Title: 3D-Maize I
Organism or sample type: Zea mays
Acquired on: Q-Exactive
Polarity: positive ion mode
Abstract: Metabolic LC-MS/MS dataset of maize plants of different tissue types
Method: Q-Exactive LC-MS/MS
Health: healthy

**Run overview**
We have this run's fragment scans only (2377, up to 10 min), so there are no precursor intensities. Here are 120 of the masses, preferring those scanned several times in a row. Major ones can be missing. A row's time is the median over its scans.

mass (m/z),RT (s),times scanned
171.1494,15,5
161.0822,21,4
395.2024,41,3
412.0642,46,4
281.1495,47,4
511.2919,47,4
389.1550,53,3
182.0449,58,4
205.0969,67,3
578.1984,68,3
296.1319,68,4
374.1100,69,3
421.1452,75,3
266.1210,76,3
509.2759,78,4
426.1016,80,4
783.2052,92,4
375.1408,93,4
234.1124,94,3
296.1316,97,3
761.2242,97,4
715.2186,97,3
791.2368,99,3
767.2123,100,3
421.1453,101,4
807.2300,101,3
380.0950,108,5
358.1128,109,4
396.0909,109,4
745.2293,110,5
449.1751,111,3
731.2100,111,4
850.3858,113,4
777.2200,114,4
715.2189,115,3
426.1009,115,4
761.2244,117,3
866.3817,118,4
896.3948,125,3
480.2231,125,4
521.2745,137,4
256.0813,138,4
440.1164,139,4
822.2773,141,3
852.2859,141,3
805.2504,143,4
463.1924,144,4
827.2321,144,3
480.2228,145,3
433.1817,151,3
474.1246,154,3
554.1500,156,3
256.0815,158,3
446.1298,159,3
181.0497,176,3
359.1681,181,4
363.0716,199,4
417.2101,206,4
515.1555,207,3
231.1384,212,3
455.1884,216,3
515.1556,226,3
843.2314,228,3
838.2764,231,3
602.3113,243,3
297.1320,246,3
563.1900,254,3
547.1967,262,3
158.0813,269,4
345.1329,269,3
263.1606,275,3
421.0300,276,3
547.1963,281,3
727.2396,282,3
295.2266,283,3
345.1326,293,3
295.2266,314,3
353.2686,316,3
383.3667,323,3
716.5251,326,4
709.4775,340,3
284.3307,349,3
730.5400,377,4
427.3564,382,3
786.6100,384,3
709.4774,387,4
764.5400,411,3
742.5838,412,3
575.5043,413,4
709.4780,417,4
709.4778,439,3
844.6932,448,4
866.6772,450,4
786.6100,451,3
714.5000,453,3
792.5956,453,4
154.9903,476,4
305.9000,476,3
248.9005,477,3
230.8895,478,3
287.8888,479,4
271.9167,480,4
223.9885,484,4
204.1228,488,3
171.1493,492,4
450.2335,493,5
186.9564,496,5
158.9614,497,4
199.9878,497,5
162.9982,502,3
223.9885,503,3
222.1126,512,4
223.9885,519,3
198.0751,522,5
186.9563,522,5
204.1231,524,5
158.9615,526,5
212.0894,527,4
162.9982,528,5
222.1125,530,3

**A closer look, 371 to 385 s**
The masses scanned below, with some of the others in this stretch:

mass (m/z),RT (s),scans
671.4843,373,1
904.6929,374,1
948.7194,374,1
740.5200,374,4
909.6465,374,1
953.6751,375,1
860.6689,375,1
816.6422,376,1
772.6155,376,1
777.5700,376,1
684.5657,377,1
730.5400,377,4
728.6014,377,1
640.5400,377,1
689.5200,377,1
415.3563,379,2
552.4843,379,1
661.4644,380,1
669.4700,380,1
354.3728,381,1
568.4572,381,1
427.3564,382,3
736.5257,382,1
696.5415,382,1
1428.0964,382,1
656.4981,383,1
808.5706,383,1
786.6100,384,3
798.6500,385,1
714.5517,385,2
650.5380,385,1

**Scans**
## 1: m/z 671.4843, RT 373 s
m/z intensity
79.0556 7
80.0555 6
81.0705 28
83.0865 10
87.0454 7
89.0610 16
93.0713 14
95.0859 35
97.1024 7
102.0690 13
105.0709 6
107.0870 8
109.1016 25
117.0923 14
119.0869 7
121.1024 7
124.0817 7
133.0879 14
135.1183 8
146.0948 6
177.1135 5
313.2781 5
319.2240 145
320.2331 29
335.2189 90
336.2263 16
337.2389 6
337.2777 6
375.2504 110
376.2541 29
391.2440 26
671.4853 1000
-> Tentative composition C39H68NaO7+.
Peak formulas, by exact mass: 81.0705 = C6H9+; 83.0865 = C6H11+; 95.0859 = C7H11+; 97.1024 = C7H13+; 109.1016 = C8H13+; 117.0923 = C6H13O2+; 119.0869 = C9H11+; 121.1024 = C9H13+; 319.2240 = C18H32NaO3+; 335.2189 = C18H32NaO4+; 337.2389 = C20H33O4+; 375.2504 = C21H36NaO4+; 671.4853 = C39H68NaO7+ precursor

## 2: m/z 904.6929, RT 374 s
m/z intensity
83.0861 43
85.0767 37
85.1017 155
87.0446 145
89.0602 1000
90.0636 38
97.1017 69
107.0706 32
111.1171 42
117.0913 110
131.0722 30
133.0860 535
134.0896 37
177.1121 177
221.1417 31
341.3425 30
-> C46H98NO15+; most likely C46H94O15 as [M+NH4]+. No structure assigned. Confidence 0.88. Likely class: Organooxygen compounds.
Peak formulas, by exact mass: 83.0861 = C6H11+; 85.1017 = C6H13+; 87.0446 = C4H7O2+; 89.0602 = C4H9O2+; 97.1017 = C7H13+; 111.1171 = C8H15+; 117.0913 = C6H13O2+; 133.0860 = C6H13O3+; 177.1121 = C8H17O4+
Chance of each structure for C46H94O15 [M+NH4]+: 48% CCCCCCCCCCCCCCCCCCOCCOCCOCCOCCOCCOCCOCCOCCOCCOCCOCCOCCOCCOCCO; 52% other

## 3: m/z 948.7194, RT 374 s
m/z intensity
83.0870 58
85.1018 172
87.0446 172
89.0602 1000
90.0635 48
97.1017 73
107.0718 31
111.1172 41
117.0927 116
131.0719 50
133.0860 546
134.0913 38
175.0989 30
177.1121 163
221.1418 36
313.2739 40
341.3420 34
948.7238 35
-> C48H102NO16+; most likely C48H98O16 as [M+NH4]+. No structure assigned. Confidence 0.89.
Peak formulas, by exact mass: 85.1018 = C6H13+; 87.0446 = C4H7O2+; 89.0602 = C4H9O2+; 97.1017 = C7H13+; 111.1172 = C8H15+; 133.0860 = C6H13O3+; 177.1121 = C8H17O4+; 948.7238 = C48H102NO16+ precursor
Chance of each structure for C48H98O16 [M+NH4]+: 48% CCCCCCCCCCCCCCCCCCOCCOCCOCCOCCOCCOCCOCCOCCOCCOCCOCCOCCOCCOCCOCCO; 52% other

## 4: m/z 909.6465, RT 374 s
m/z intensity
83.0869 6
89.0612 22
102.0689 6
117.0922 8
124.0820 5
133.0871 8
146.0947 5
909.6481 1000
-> Appears at about the same time as scan 2, and the two masses fit one molecule, C46H94O15, as [M+NH4]+ there and [M+Na]+ here. That would make the ion C46H94NaO15+.

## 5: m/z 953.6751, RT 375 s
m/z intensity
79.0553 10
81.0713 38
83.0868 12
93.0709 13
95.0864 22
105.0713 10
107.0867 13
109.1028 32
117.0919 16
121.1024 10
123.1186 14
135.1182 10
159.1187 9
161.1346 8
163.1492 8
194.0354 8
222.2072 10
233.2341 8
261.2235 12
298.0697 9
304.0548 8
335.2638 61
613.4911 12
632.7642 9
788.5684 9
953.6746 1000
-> Elutes with scan 3, and together they fit one molecule, C48H98O16, as [M+NH4]+ there and [M+Na]+ here. The ion is then C48H98NaO16+.

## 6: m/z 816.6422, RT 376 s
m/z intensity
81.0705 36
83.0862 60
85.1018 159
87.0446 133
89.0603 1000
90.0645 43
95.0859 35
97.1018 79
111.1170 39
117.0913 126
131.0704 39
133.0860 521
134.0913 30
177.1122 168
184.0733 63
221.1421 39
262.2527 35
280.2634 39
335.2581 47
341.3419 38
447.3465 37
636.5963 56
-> C42H90NO13+; most likely C42H86O13 as [M+NH4]+. No structure assigned. Confidence 0.95.
Peak formulas, by exact mass: 83.0862 = C6H11+; 85.1018 = C6H13+; 87.0446 = C4H7O2+; 89.0603 = C4H9O2+; 97.1018 = C7H13+; 117.0913 = C6H13O2+; 133.0860 = C6H13O3+; 177.1122 = C8H17O4+; 335.2581 = C21H35O3+; 636.5963 = C40H78NO4+

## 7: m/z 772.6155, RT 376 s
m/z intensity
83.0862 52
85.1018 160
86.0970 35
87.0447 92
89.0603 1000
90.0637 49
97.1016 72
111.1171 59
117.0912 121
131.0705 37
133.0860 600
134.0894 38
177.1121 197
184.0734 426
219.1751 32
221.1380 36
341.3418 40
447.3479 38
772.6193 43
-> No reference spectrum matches. No formula scored well. By mass alone: 111.1171 C8H15+, 97.1016 C7H13+, 89.0603 C4H9O2+, 87.0447 C4H7O2+, 85.1018 C6H13+, 83.0862 C6H11+.

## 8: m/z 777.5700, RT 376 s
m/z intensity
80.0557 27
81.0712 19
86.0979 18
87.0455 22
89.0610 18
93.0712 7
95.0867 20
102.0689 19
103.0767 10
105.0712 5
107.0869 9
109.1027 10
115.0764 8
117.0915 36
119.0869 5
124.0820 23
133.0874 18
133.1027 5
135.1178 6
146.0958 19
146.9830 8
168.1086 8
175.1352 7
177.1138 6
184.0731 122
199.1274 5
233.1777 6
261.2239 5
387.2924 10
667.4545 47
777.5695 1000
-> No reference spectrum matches. No formula scored well. By mass alone: 117.0915 C6H13O2+, 115.0764 C6H11O2+, 95.0867 C7H11+.

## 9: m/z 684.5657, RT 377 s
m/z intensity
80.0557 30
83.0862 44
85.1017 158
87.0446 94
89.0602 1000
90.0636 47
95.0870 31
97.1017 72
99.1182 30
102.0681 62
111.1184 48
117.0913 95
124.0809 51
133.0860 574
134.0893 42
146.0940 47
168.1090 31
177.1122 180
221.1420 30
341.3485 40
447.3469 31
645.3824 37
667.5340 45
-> [M+NH4]+ of C36H74O10; a weak lead is CCCCCCCCCCCCCCCCCCOCCOCCOCCOCCOCCOCCOCCOCCOCCO or something close to it. Confidence 0.54. Likely class: Organooxygen compounds.
Peak formulas, by exact mass: 83.0862 = C6H11+; 85.1017 = C6H13+; 87.0446 = C4H7O2+; 97.1017 = C7H13+; 117.0913 = C6H13O2+; 667.5340 = C36H75O10+ (NH3 lost)

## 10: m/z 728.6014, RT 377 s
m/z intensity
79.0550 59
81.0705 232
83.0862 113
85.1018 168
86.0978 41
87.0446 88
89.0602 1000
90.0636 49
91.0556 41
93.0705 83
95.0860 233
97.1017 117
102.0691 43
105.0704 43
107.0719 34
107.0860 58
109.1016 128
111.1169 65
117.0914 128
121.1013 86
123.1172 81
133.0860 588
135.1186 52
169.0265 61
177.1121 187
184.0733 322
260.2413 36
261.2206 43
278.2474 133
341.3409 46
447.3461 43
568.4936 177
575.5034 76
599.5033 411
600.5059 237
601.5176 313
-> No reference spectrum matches. No formula scored well. By mass alone: 123.1172 C9H15+, 121.1013 C9H13+, 117.0914 C6H13O2+, 111.1169 C8H15+, 109.1016 C8H13+, 107.0860 C8H11+, 97.1017 C7H13+, 95.0860 C7H11+, 93.0705 C7H9+, 89.0602 C4H9O2+, 87.0446 C4H7O2+, 85.1018 C6H13+, 83.0862 C6H11+, 81.0705 C6H9+, 79.0550 C6H7+.

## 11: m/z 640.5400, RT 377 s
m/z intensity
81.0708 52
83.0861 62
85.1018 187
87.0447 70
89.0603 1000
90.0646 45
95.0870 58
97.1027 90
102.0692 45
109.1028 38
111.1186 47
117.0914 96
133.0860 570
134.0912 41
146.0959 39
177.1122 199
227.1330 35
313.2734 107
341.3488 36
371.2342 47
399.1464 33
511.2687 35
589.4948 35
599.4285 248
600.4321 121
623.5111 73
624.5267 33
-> [M+NH4]+ of C34H70O9; a weak lead is CCCCCCCCCCCCCCCCCCOCCOCCOCCOCCOCCOCCOCCOCCO or something close to it. Confidence 0.59.
Peak formulas, by exact mass: 81.0708 = C6H9+; 83.0861 = C6H11+; 85.1018 = C6H13+; 87.0447 = C4H7O2+; 117.0914 = C6H13O2+; 313.2734 = C19H37O3+; 623.5111 = C34H71O9+ (NH3 lost)

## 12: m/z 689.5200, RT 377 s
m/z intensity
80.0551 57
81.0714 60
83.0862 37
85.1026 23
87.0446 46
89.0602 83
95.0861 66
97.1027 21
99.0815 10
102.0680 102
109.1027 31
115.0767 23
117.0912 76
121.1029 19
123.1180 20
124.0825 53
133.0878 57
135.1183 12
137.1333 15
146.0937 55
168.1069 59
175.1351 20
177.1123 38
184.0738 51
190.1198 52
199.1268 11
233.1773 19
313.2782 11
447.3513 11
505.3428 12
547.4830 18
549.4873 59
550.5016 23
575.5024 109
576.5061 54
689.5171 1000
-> Comes out with scan 9, and the two masses fit one molecule, C36H74O10, as [M+NH4]+ there and [M+Na]+ here. Going by this scan only: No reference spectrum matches. No formula scored well. By mass alone: 137.1333 C10H17+, 123.1180 C9H15+, 99.0815 C6H11O+, 95.0861 C7H11+, 89.0602 C4H9O2+, 87.0446 C4H7O2+, 83.0862 C6H11+.

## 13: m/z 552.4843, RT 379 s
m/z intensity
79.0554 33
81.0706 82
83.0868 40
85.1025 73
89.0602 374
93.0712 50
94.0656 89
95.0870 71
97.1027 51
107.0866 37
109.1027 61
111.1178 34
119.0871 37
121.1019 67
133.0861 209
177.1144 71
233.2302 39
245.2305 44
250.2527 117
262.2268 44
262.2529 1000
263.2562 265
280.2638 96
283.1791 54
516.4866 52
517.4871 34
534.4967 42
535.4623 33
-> Ion formula C30H66NO7+; adduct and structure open. Confidence 0.96. Likely class: Organooxygen compounds. A better scan would help confirm this.
Peak formulas, by exact mass: 81.0706 = C6H9+; 121.1019 = C9H13+; 250.2527 = C17H32N+; 262.2529 = C18H32N+; 280.2638 = C18H34NO+

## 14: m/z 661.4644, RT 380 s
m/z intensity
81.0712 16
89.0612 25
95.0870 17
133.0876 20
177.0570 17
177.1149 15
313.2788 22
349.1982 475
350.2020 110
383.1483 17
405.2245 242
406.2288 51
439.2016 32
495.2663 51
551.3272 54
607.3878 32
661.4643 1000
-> Ion formula C34H70KO9+; adduct and structure open. Another ion of the same compound would help confirm this.

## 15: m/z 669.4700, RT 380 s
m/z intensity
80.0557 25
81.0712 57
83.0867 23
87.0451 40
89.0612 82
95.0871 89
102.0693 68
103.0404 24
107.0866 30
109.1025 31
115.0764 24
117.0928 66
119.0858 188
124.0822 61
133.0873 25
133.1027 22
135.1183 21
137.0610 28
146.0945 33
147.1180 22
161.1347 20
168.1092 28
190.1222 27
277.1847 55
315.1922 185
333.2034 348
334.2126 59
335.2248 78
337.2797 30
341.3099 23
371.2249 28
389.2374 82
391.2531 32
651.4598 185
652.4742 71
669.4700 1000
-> Tentative composition C39H66NaO7+.

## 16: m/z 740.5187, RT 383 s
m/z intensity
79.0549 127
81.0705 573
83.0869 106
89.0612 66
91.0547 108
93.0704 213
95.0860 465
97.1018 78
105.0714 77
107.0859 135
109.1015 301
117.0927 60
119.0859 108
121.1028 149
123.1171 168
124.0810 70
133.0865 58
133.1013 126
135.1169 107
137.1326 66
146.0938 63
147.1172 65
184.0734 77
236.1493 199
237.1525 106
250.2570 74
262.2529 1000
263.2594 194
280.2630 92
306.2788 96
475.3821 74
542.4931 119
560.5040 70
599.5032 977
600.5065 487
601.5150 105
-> Tentative composition C41H75NO8P+. A better scan would help confirm this. Confidence 0.76.
Peak formulas, by exact mass: 79.0549 = C6H7+; 81.0705 = C6H9+; 91.0547 = C7H7+; 93.0704 = C7H9+; 95.0860 = C7H11+; 97.1018 = C7H13+; 107.0859 = C8H11+; 109.1015 = C8H13+; 119.0859 = C9H11+; 123.1171 = C9H15+; 133.1013 = C10H13+; 135.1169 = C10H15+; 137.1326 = C10H17+; 147.1172 = C11H15+; 184.0734 = C5H15NO4P+; 236.1493 = C10H22NO5+; 237.1525 = C17H19N+•; 262.2529 = C18H32N+; 280.2630 = C18H34NO+; 306.2788 = C20H36NO+; 475.3821 = C30H51O4+; 542.4931 = C36H64NO2+; 560.5040 = C36H66NO3+; 599.5032 = C39H67O4+

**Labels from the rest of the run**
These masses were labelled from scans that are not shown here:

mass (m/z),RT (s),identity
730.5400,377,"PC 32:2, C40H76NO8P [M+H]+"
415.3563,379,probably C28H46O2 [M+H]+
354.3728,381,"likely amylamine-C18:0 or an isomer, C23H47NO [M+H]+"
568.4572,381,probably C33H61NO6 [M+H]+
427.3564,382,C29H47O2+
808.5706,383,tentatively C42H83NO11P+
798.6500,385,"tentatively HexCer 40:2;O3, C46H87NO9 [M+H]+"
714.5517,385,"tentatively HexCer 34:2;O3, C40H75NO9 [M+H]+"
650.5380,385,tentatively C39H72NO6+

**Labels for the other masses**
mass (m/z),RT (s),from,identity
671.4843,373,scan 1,tentatively C39H68NaO7+
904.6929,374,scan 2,probably C46H94O15 [M+NH4]+
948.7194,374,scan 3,probably C48H98O16 [M+NH4]+
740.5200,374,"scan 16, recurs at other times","tentatively C41H75NO8P+ (perhaps background, or a peak's tail)"
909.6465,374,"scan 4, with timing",probably [M+Na]+ of the molecule that gives 904.6929 (C46H94O15)
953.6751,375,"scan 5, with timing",probably [M+Na]+ of the molecule that gives 948.7194 (C48H98O16)
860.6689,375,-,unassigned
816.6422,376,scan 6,probably C42H86O13 [M+NH4]+
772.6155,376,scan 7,unassigned
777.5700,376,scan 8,unassigned
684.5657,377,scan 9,"tentatively CCCCCCCCCCCCCCCCCCOCCOCCOCCOCCOCCOCCOCCOCCOCCO or an isomer, C36H74O10 [M+NH4]+, usually a lab contaminant"
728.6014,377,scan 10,unassigned
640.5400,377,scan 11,"tentatively CCCCCCCCCCCCCCCCCCOCCOCCOCCOCCOCCOCCOCCOCCO or an isomer, C34H70O9 [M+NH4]+, usually a lab contaminant"
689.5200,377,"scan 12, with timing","probably [M+Na]+ of the molecule that gives 684.5657 (C36H74O10), usually a lab contaminant"
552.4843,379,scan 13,probably C30H66NO7+
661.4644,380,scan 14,probably C34H70KO9+
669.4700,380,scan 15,tentatively C39H66NaO7+
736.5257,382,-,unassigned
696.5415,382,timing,probably [M+H-H2O]+ of the molecule that gives 714.5517 (tentatively HexCer 34:2;O3)
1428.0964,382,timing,probably [2M+H]+ of the molecule that gives 714.5517 (tentatively HexCer 34:2;O3)
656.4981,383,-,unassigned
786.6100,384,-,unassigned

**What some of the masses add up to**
- At 374 s, 2 masses probably come from one molecule, C46H94O15: 904.6929 [M+NH4]+ and 909.6465 [M+Na]+.
- At 374 s, 2 masses probably come from one molecule, C48H98O16: 948.7194 [M+NH4]+ and 953.6751 [M+Na]+.
- At 377 s, 2 masses probably come from one molecule, tentatively CCCCCCCCCCCCCCCCCCOCCOCCOCCOCCOCCOCCOCCOCCOCCO or an isomer (C36H74O10), usually a lab contaminant: 684.5657 [M+NH4]+ and 689.5200 [M+Na]+.
- At 385 s, 3 masses probably come from one molecule, tentatively HexCer 34:2;O3 (C40H75NO9): 714.5517 [M+H]+, 696.5415 [M+H-H2O]+ and 1428.0964 [2M+H]+.